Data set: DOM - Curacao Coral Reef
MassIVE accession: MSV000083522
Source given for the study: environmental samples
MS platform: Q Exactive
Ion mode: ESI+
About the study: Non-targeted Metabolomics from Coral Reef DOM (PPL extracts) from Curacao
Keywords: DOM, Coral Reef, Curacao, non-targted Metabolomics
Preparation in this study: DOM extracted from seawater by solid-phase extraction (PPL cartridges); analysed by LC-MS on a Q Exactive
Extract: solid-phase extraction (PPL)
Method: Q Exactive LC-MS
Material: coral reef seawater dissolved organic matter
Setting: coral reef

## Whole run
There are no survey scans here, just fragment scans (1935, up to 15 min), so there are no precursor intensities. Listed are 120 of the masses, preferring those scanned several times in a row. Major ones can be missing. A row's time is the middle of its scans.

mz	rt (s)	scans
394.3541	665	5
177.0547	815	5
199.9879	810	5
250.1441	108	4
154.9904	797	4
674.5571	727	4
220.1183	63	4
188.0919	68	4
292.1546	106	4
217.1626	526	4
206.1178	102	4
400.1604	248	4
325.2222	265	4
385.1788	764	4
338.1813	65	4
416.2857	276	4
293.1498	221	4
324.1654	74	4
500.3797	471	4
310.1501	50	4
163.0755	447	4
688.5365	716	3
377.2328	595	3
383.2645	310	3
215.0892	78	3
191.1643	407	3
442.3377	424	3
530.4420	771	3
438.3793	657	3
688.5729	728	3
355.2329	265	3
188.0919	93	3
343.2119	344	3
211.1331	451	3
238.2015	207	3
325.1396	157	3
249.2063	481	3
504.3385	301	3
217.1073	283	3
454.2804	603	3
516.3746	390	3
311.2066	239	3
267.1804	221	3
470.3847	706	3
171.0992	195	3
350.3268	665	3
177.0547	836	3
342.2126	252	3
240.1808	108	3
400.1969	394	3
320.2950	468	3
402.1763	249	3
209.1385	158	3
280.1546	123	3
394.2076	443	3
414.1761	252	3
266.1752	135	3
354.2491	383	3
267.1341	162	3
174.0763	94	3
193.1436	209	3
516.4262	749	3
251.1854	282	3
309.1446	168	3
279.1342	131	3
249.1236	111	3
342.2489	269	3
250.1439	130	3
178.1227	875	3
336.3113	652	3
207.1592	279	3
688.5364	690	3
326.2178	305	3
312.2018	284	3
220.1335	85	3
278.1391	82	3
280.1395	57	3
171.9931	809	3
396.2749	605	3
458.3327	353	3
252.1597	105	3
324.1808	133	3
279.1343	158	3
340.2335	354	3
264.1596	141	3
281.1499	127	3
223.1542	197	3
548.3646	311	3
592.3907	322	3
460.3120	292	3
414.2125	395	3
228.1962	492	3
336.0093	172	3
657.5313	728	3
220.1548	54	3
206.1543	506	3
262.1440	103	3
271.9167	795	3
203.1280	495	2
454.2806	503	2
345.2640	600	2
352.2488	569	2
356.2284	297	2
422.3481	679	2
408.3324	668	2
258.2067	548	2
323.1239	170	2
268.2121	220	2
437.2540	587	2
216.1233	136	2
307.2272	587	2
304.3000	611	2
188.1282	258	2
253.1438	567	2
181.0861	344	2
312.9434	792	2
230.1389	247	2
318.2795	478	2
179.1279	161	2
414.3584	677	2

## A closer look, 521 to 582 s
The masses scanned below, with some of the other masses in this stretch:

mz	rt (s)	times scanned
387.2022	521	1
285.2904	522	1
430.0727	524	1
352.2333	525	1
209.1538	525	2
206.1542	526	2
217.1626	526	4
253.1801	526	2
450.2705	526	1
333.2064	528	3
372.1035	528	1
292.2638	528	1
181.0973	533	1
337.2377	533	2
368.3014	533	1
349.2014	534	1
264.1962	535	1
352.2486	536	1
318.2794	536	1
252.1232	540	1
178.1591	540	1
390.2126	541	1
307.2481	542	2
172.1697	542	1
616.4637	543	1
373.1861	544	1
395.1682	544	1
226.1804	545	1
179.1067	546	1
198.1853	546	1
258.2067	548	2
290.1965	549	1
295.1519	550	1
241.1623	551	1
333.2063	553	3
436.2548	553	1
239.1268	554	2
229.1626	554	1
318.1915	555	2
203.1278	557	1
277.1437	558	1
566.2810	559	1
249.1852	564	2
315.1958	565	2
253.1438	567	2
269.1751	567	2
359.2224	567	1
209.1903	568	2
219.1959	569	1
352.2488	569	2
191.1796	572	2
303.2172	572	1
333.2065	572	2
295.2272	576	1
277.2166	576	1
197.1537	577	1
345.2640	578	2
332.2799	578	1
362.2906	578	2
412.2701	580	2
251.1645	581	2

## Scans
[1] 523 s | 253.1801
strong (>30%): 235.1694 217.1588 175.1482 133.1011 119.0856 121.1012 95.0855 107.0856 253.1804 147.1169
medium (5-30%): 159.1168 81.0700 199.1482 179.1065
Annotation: C15H25O3+; most likely C15H24O3 as [M+H]+. No structure assigned. (p = 0.97).
Fragment ions: 81.0700 C6H9+; 95.0855 C7H11+; 107.0856 C8H11+; 119.0856 C9H11+; 121.1012 C9H13+; 133.1011 C10H13+; 147.1169 C11H15+; 159.1168 C12H15+; 175.1482 C13H19+ (C2H6O3 lost); 179.1065 C11H15O2+ (C4H10O lost); 199.1482 C15H19+ (3 H2O lost); 217.1588 C15H21O+ (2 H2O lost); 235.1694 C15H23O2+ (H2O lost); 253.1804 precursor

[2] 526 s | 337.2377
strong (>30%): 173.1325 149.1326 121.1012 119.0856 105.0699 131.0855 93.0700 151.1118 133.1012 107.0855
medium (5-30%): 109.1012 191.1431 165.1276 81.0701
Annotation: The ion is C20H33O4+. (p = 1.00).
Fragment ions: 81.0701 C6H9+; 93.0700 C7H9+; 105.0699 C8H9+; 107.0855 C8H11+; 109.1012 C8H13+; 119.0856 C9H11+; 121.1012 C9H13+; 131.0855 C10H11+; 133.1012 C10H13+; 149.1326 C11H17+; 151.1118 C10H15O+; 165.1276 C11H17O+; 173.1325 C13H17+; 191.1431 C13H19O+

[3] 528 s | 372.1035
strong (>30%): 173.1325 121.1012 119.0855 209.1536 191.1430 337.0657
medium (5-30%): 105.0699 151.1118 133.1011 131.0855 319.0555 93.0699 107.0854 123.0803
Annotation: Precursor loses H2O + NH3 to 337.0657. Low-mass fragments fit 151.1118 C10H15O+, 133.1011 C10H13+, 131.0855 C10H11+, 123.0803 C8H11O+, 121.1012 C9H13+, 119.0855 C9H11+, 107.0854 C8H11+, 105.0699 C8H9+, 93.0699 C7H9+. Candidate ion formulas, none certain: C17H23ClNO4S+, score 0.12. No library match.

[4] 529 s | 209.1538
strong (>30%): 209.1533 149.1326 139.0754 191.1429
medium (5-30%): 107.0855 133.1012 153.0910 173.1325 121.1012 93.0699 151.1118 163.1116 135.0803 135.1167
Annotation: The ion is C13H21O2+. (p = 1.00).
Fragment ions: 93.0699 C7H9+; 107.0855 C8H11+; 121.1012 C9H13+ (C4H8O2 lost); 133.1012 C10H13+ (C3H8O2 lost); 135.0803 C9H11O+ (C4H10O lost); 135.1167 C10H15+ (C3H6O2 lost); 139.0754 C8H11O2+ (C5H10 lost); 149.1326 C11H17+ (C2H4O2 lost); 151.1118 C10H15O+ (C3H6O lost); 153.0910 C9H13O2+ (C4H8 lost); 163.1116 C11H15O+ (C2H6O lost); 173.1325 C13H17+ (2 H2O lost); 191.1429 C13H19O+ (H2O lost); 209.1533 precursor

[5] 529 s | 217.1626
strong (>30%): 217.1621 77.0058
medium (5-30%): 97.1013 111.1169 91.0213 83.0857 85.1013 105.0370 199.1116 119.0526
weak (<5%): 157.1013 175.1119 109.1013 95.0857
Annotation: C12H25OS+; most likely C12H24OS as [M+H]+. No structure assigned. (p = 0.96).
Fragment ions: 77.0058 C2H5OS+; 83.0857 C6H11+; 85.1013 C6H13+; 91.0213 C3H7OS+; 95.0857 C7H11+; 97.1013 C7H13+; 105.0370 C4H9OS+; 109.1013 C8H13+; 111.1169 C8H15+; 119.0526 C5H11OS+ (C7H14 lost); 217.1621 precursor

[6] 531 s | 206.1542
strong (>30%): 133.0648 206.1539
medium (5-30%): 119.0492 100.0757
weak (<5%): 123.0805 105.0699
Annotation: C13H20NO+; most likely C13H19NO as [M+H]+. No structure assigned. (p = 0.99).
Fragment ions: 100.0757 C5H10NO+; 119.0492 C8H7O+ (C5H13N lost); 133.0648 C9H9O+ (C4H11N lost); 206.1539 precursor

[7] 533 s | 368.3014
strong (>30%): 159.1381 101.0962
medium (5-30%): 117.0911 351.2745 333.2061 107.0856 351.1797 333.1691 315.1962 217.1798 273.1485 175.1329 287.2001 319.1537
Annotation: Precursor loses NH3 to 351.2745. Low-mass fragments fit 159.1381 C9H19O2+, 117.0911 C6H13O2+, 107.0856 C8H11+, 101.0962 C6H13O+. No confident formula. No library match.

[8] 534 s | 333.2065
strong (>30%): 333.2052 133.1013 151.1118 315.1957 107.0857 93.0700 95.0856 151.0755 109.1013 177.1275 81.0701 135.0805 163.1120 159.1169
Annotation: The ion is C20H29O4+. (p = 1.00).
Fragment ions: 81.0701 C6H9+; 93.0700 C7H9+; 95.0856 C7H11+; 107.0857 C8H11+; 109.1013 C8H13+; 133.1013 C10H13+; 135.0805 C9H11O+; 151.0755 C9H11O2+; 151.1118 C10H15O+; 159.1169 C12H15+; 163.1120 C11H15O+; 177.1275 C12H17O+; 315.1957 C20H27O3+ (H2O lost); 333.2052 precursor

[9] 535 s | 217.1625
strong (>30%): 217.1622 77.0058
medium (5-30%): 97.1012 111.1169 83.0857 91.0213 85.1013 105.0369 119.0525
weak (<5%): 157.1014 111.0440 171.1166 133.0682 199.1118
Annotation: C12H25OS+; most likely C12H24OS as [M+H]+. No structure assigned. (p = 0.96).
Fragment ions: 77.0058 C2H5OS+; 83.0857 C6H11+; 85.1013 C6H13+; 91.0213 C3H7OS+; 97.1012 C7H13+; 105.0369 C4H9OS+; 111.1169 C8H15+; 119.0525 C5H11OS+ (C7H14 lost); 133.0682 C6H13OS+ (C6H12 lost); 217.1622 precursor

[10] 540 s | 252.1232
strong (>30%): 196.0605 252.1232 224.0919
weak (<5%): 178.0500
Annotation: The ion is C13H18NO4+. (p = 1.00). Likely class: Pyridines and derivatives.
Fragment ions: 178.0500 C9H8NO3+ (C4H10O lost); 196.0605 C9H10NO4+ (C4H8 lost); 224.0919 C11H14NO4+ (C2H4 lost); 252.1232 precursor

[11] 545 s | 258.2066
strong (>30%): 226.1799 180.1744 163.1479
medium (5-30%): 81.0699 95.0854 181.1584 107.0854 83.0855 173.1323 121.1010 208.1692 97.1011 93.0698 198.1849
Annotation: C14H28NO3+; most likely C14H27NO3 as [M+H]+. No structure assigned. (p = 0.99). Likely class: Fatty Acyls.
Fragment ions: 81.0699 C6H9+; 83.0855 C6H11+; 93.0698 C7H9+; 95.0854 C7H11+; 97.1011 C7H13+; 107.0854 C8H11+; 121.1010 C9H13+; 163.1479 C12H19+; 173.1323 C13H17+; 180.1744 C12H22N+ (C2H6O3 lost); 181.1584 C12H21O+ (C2H7NO2 lost); 198.1849 C12H24NO+ (C2H4O2 lost); 208.1692 C13H22NO+; 226.1799 C13H24NO2+ (CH4O lost)
Ranked candidates for C14H27NO3 [M+H]+: COC(=O)CCCCCCCCCCCC(N)=O (in silico), p=9%; 14-amino-14-oxotetradecanoic acid, NC(=O)CCCCCCCCCCCCC(=O)O (in silico), p=3%; not listed, p=88%

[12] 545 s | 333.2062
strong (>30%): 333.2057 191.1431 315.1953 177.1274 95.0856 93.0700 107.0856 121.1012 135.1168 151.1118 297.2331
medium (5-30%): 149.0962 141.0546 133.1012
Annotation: The ion is C20H29O4+. (p = 0.99).
Fragment ions: 93.0700 C7H9+; 95.0856 C7H11+; 107.0856 C8H11+; 121.1012 C9H13+; 133.1012 C10H13+; 135.1168 C10H15+; 141.0546 C7H9O3+; 149.0962 C10H13O+; 151.1118 C10H15O+; 177.1274 C12H17O+; 191.1431 C13H19O+; 315.1953 C20H27O3+ (H2O lost); 333.2057 precursor

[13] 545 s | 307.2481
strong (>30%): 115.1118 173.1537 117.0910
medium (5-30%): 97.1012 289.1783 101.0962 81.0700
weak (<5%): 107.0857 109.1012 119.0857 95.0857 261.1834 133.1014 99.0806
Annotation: C16H35O5+; most likely C16H34O5 as [M+H]+. No structure assigned. (p = 0.99). Likely class: Organooxygen compounds.
Fragment ions: 81.0700 C6H9+; 95.0857 C7H11+; 97.1012 C7H13+; 99.0806 C6H11O+; 101.0962 C6H13O+; 107.0857 C8H11+; 109.1012 C8H13+; 115.1118 C7H15O+; 117.0910 C6H13O2+; 119.0857 C9H11+; 133.1014 C10H13+; 173.1537 C10H21O2+

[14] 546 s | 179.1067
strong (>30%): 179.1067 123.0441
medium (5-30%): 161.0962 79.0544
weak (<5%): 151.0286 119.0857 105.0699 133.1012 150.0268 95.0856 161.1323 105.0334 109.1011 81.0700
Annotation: C11H15O2+; most likely C11H14O2 as [M+H]+. No structure assigned. (p = 0.94).
Fragment ions: 79.0544 C6H7+; 123.0441 C7H7O2+ (C4H8 lost); 161.0962 C11H13O+ (H2O lost); 179.1067 precursor

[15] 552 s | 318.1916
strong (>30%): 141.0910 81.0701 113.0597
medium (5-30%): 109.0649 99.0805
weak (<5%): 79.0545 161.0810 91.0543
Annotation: C15H28NO6+; most likely C15H24O6 as [M+NH4]+. No structure assigned. (p = 0.98).
Fragment ions: 81.0701 C6H9+; 99.0805 C6H11O+; 109.0649 C7H9O+; 113.0597 C6H9O2+; 141.0910 C8H13O2+

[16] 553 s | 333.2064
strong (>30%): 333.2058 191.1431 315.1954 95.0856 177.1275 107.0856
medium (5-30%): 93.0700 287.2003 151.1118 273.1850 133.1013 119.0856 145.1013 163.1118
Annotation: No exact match. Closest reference: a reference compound, CC(C(=O)O)=C1CCC2(C)CCC(=O)C(C)C2C1=O ([M+H]+ 265.1434), shifted by +68.0626 (+C5H8). Ion C20H29O4+, neutral C20H28O4. The scaffold is a hypothesis.
Fragment ions: 93.0700 C7H9+; 95.0856 C7H11+; 107.0856 C8H11+; 119.0856 C9H11+; 133.1013 C10H13+; 145.1013 C11H13+; 151.1118 C10H15O+; 163.1118 C11H15O+; 177.1275 C12H17O+; 191.1431 C13H19O+; 273.1850 C18H25O2+ (C2H4O2 lost); 287.2003 C19H27O2+ (CH2O2 lost); 315.1954 C20H27O3+ (H2O lost); 333.2058 precursor

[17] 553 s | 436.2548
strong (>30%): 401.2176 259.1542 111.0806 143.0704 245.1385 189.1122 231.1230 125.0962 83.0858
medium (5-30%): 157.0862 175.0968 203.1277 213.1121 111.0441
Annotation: Best ion formula, uncertain: C20H38NO9+.
Fragment ions: 83.0858 C6H11+; 111.0441 C6H7O2+; 111.0806 C7H11O+; 125.0962 C8H13O+; 143.0704 C7H11O3+; 157.0862 C8H13O3+; 175.0968 C8H15O4+; 189.1122 C9H17O4+; 203.1277 C10H19O4+; 213.1121 C11H17O4+; 231.1230 C11H19O5+; 245.1385 C12H21O5+; 259.1542 C13H23O5+; 401.2176 C20H33O8+ (H2O + NH3 lost)

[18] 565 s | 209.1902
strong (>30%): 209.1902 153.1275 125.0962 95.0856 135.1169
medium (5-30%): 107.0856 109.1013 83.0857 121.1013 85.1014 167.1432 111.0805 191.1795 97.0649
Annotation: The ion is C14H25O+. (p = 1.00).
Fragment ions: 83.0857 C6H11+; 85.1014 C6H13+; 95.0856 C7H11+; 97.0649 C6H9O+; 107.0856 C8H11+; 109.1013 C8H13+; 111.0805 C7H11O+ (C7H14 lost); 121.1013 C9H13+ (C5H12O lost); 125.0962 C8H13O+ (C6H12 lost); 135.1169 C10H15+ (C4H10O lost); 153.1275 C10H17O+ (C4H8 lost); 167.1432 C11H19O+ (C3H6 lost); 191.1795 C14H23+ (H2O lost); 209.1902 precursor

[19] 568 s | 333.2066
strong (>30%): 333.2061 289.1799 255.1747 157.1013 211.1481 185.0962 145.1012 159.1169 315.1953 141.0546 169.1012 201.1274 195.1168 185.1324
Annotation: The ion is C20H29O4+. (p = 1.00).
Fragment ions: 141.0546 C7H9O3+; 145.1012 C11H13+; 157.1013 C12H13+; 159.1169 C12H15+; 169.1012 C13H13+; 185.0962 C13H13O+; 185.1324 C14H17+; 201.1274 C14H17O+; 211.1481 C16H19+; 255.1747 C18H23O+ (C2H6O3 lost); 289.1799 C18H25O3+ (C2H4O lost); 315.1953 C20H27O3+ (H2O lost); 333.2061 precursor

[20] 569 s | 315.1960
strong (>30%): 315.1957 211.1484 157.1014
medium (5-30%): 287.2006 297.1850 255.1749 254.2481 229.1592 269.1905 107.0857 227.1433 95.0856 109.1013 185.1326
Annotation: The ion is C20H27O3+. (p = 0.99).
Fragment ions: 95.0856 C7H11+; 107.0857 C8H11+; 109.1013 C8H13+; 157.1014 C12H13+; 185.1326 C14H17+; 211.1484 C16H19+; 227.1433 C16H19O+ (C4H8O2 lost); 229.1592 C16H21O+ (C4H6O2 lost); 255.1749 C18H23O+ (C2H4O2 lost); 269.1905 C19H25O+ (CH2O2 lost); 287.2006 C19H27O2+ (CO lost); 297.1850 C20H25O2+ (H2O lost); 315.1957 precursor

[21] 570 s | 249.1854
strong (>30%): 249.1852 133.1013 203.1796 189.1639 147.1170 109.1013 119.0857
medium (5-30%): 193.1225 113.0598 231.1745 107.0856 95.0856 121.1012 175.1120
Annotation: The ion is C16H25O2+. (p = 1.00).
Fragment ions: 95.0856 C7H11+; 107.0856 C8H11+; 109.1013 C8H13+; 113.0598 C6H9O2+; 119.0857 C9H11+; 121.1012 C9H13+; 133.1013 C10H13+; 147.1170 C11H15+; 175.1120 C12H15O+ (C4H10O lost); 189.1639 C14H21+ (C2H4O2 lost); 193.1225 C12H17O2+ (C4H8 lost); 203.1796 C15H23+ (CH2O2 lost); 231.1745 C16H23O+ (H2O lost); 249.1852 precursor

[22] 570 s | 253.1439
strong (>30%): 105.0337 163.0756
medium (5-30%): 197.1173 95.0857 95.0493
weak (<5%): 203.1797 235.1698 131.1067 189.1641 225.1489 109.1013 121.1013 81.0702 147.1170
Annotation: C14H21O4+; most likely C14H20O4 as [M+H]+. No structure assigned. (p = 0.98). Likely class: Benzene and substituted derivatives.
Fragment ions: 95.0493 C6H7O+; 95.0857 C7H11+; 105.0337 C7H5O+; 131.1067 C7H15O2+; 163.0756 C10H11O2+ (C4H10O2 lost); 197.1173 C11H17O3+ (C3H4O lost)
Ranked candidates for C14H20O4 [M+H]+: 1-(1-methoxypropan-2-yloxy)propan-2-yl benzoate, COCC(C)OCC(C)OC(=O)c1ccccc1, p=9%; 3-(3-methoxypropoxy)propyl benzoate, COCCCOCCCOC(=O)c1ccccc1, p=7%; 2-(2-methoxypropoxy)propyl benzoate, COC(C)COC(C)COC(=O)c1ccccc1, p=5%; not listed, p=79%

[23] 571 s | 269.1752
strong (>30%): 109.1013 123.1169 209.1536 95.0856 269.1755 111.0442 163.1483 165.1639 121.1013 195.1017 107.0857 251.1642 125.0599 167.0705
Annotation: The ion is C15H25O4+. (p = 1.00).
Fragment ions: 95.0856 C7H11+; 107.0857 C8H11+; 109.1013 C8H13+; 111.0442 C6H7O2+; 121.1013 C9H13+; 123.1169 C9H15+; 125.0599 C7H9O2+; 163.1483 C12H19+; 165.1639 C12H21+; 167.0705 C9H11O3+; 195.1017 C11H15O3+ (C4H10O lost); 209.1536 C13H21O2+ (C2H4O2 lost); 251.1642 C15H23O3+ (H2O lost); 269.1755 precursor

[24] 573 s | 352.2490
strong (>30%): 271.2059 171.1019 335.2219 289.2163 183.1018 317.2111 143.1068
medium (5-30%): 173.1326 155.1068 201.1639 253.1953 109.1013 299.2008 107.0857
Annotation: C20H34NO4+; most likely C20H30O4 as [M+NH4]+. No structure assigned. (p = 0.98).
Fragment ions: 107.0857 C8H11+; 109.1013 C8H13+; 143.1068 C8H15O2+; 155.1068 C9H15O2+; 171.1019 C9H15O3+; 173.1326 C13H17+; 183.1018 C10H15O3+; 201.1639 C15H21+; 253.1953 C19H25+; 271.2059 C19H27O+; 289.2163 C19H29O2+ (CH5NO2 lost); 299.2008 C20H27O2+ (2 H2O + NH3 lost); 317.2111 C20H29O3+ (H2O + NH3 lost); 335.2219 C20H31O4+ (NH3 lost)

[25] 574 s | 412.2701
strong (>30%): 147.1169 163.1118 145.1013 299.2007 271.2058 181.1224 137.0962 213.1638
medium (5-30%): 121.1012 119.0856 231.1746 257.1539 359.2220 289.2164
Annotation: C22H38NO6+; most likely C22H34O6 as [M+NH4]+. No structure assigned. (p = 0.99).
Fragment ions: 119.0856 C9H11+; 121.1012 C9H13+; 137.0962 C9H13O+; 145.1013 C11H13+; 147.1169 C11H15+; 163.1118 C11H15O+; 181.1224 C11H17O2+; 213.1638 C16H21+; 231.1746 C16H23O+; 271.2058 C19H27O+; 289.2164 C19H29O2+; 299.2007 C20H27O2+; 359.2220 C22H31O4+ (2 H2O + NH3 lost)

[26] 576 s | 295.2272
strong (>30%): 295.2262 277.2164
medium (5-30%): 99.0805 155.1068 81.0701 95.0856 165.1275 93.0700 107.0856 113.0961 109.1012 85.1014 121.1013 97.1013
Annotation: The ion is C18H31O3+. (p = 1.00).
Fragment ions: 81.0701 C6H9+; 85.1014 C6H13+; 93.0700 C7H9+; 95.0856 C7H11+; 97.1013 C7H13+; 99.0805 C6H11O+; 107.0856 C8H11+; 109.1012 C8H13+; 113.0961 C7H13O+; 121.1013 C9H13+; 155.1068 C9H15O2+; 165.1275 C11H17O+; 277.2164 C18H29O2+ (H2O lost); 295.2262 precursor

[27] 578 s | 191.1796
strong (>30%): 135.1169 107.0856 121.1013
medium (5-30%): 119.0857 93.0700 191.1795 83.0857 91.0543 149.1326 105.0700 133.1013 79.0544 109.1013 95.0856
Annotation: The ion is C14H23+. May be an in-source fragment. (p = 1.00).
Fragment ions: 79.0544 C6H7+; 83.0857 C6H11+; 91.0543 C7H7+; 93.0700 C7H9+ (C7H14 lost); 95.0856 C7H11+ (C7H12 lost); 105.0700 C8H9+ (C6H14 lost); 107.0856 C8H11+ (C6H12 lost); 109.1013 C8H13+ (C6H10 lost); 119.0857 C9H11+ (C5H12 lost); 121.1013 C9H13+ (C5H10 lost); 133.1013 C10H13+ (C4H10 lost); 135.1169 C10H15+ (C4H8 lost); 149.1326 C11H17+ (C3H6 lost); 191.1795 precursor

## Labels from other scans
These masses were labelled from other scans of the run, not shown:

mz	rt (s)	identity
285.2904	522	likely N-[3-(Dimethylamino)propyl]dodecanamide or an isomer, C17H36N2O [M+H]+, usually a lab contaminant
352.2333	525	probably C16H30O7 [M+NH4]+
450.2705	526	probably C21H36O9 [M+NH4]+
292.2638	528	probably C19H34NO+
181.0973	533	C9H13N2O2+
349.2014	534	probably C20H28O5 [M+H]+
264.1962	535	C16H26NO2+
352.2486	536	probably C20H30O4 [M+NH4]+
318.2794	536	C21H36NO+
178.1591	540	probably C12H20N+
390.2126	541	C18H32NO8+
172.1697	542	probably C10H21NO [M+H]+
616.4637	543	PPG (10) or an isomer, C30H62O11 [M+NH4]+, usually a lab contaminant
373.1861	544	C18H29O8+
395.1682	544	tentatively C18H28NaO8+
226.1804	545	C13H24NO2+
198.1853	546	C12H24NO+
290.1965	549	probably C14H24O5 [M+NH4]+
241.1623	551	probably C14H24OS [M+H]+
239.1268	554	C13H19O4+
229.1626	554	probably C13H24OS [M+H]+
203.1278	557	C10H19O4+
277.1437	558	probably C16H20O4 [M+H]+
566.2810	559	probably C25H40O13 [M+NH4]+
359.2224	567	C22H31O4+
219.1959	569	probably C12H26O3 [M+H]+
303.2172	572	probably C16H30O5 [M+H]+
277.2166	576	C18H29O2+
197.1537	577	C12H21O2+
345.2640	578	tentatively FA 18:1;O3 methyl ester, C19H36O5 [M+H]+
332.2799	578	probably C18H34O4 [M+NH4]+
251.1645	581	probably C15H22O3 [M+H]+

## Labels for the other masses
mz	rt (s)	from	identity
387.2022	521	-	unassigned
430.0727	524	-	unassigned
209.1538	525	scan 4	C13H21O2+
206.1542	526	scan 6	probably C13H19NO [M+H]+
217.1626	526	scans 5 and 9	probably C12H24OS [M+H]+
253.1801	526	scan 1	probably C15H24O3 [M+H]+
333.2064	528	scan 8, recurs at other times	C20H29O4+ (perhaps background, or a peak's tail)
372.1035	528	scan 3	unassigned
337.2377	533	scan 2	C20H33O4+
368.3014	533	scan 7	unassigned
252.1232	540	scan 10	C13H18NO4+
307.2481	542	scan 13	probably C16H34O5 [M+H]+
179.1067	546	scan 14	probably C11H14O2 [M+H]+
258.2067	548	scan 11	probably C14H27NO3 [M+H]+
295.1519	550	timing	probably [M+Na]+ of the molecule that gives 290.1965 (C14H24O5)
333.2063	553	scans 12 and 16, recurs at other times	probably C20H28O4 [M+H]+ (perhaps background, or a peak's tail)
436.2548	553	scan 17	tentatively C20H38NO9+
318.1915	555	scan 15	probably C15H24O6 [M+NH4]+
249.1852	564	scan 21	C16H25O2+
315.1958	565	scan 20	C20H27O3+
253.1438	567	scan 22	probably C14H20O4 [M+H]+
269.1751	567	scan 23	C15H25O4+
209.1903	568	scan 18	C14H25O+
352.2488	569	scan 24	probably C20H30O4 [M+NH4]+
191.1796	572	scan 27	C14H23+
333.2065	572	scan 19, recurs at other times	C20H29O4+ (perhaps background, or a peak's tail)
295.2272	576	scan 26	C18H31O3+
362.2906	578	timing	probably [M+NH4]+ of the molecule that gives 345.2640 (tentatively FA 18:1;O3 methyl ester)
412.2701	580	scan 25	probably C22H34O6 [M+NH4]+

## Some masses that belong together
- At 549 s, 2 masses probably come from one molecule, C14H24O5: 290.1965 [M+NH4]+ and 295.1519 [M+Na]+.
- At 578 s, 2 masses probably come from one molecule, tentatively FA 18:1;O3 methyl ester (C19H36O5): 345.2640 [M+H]+ and 362.2906 [M+NH4]+.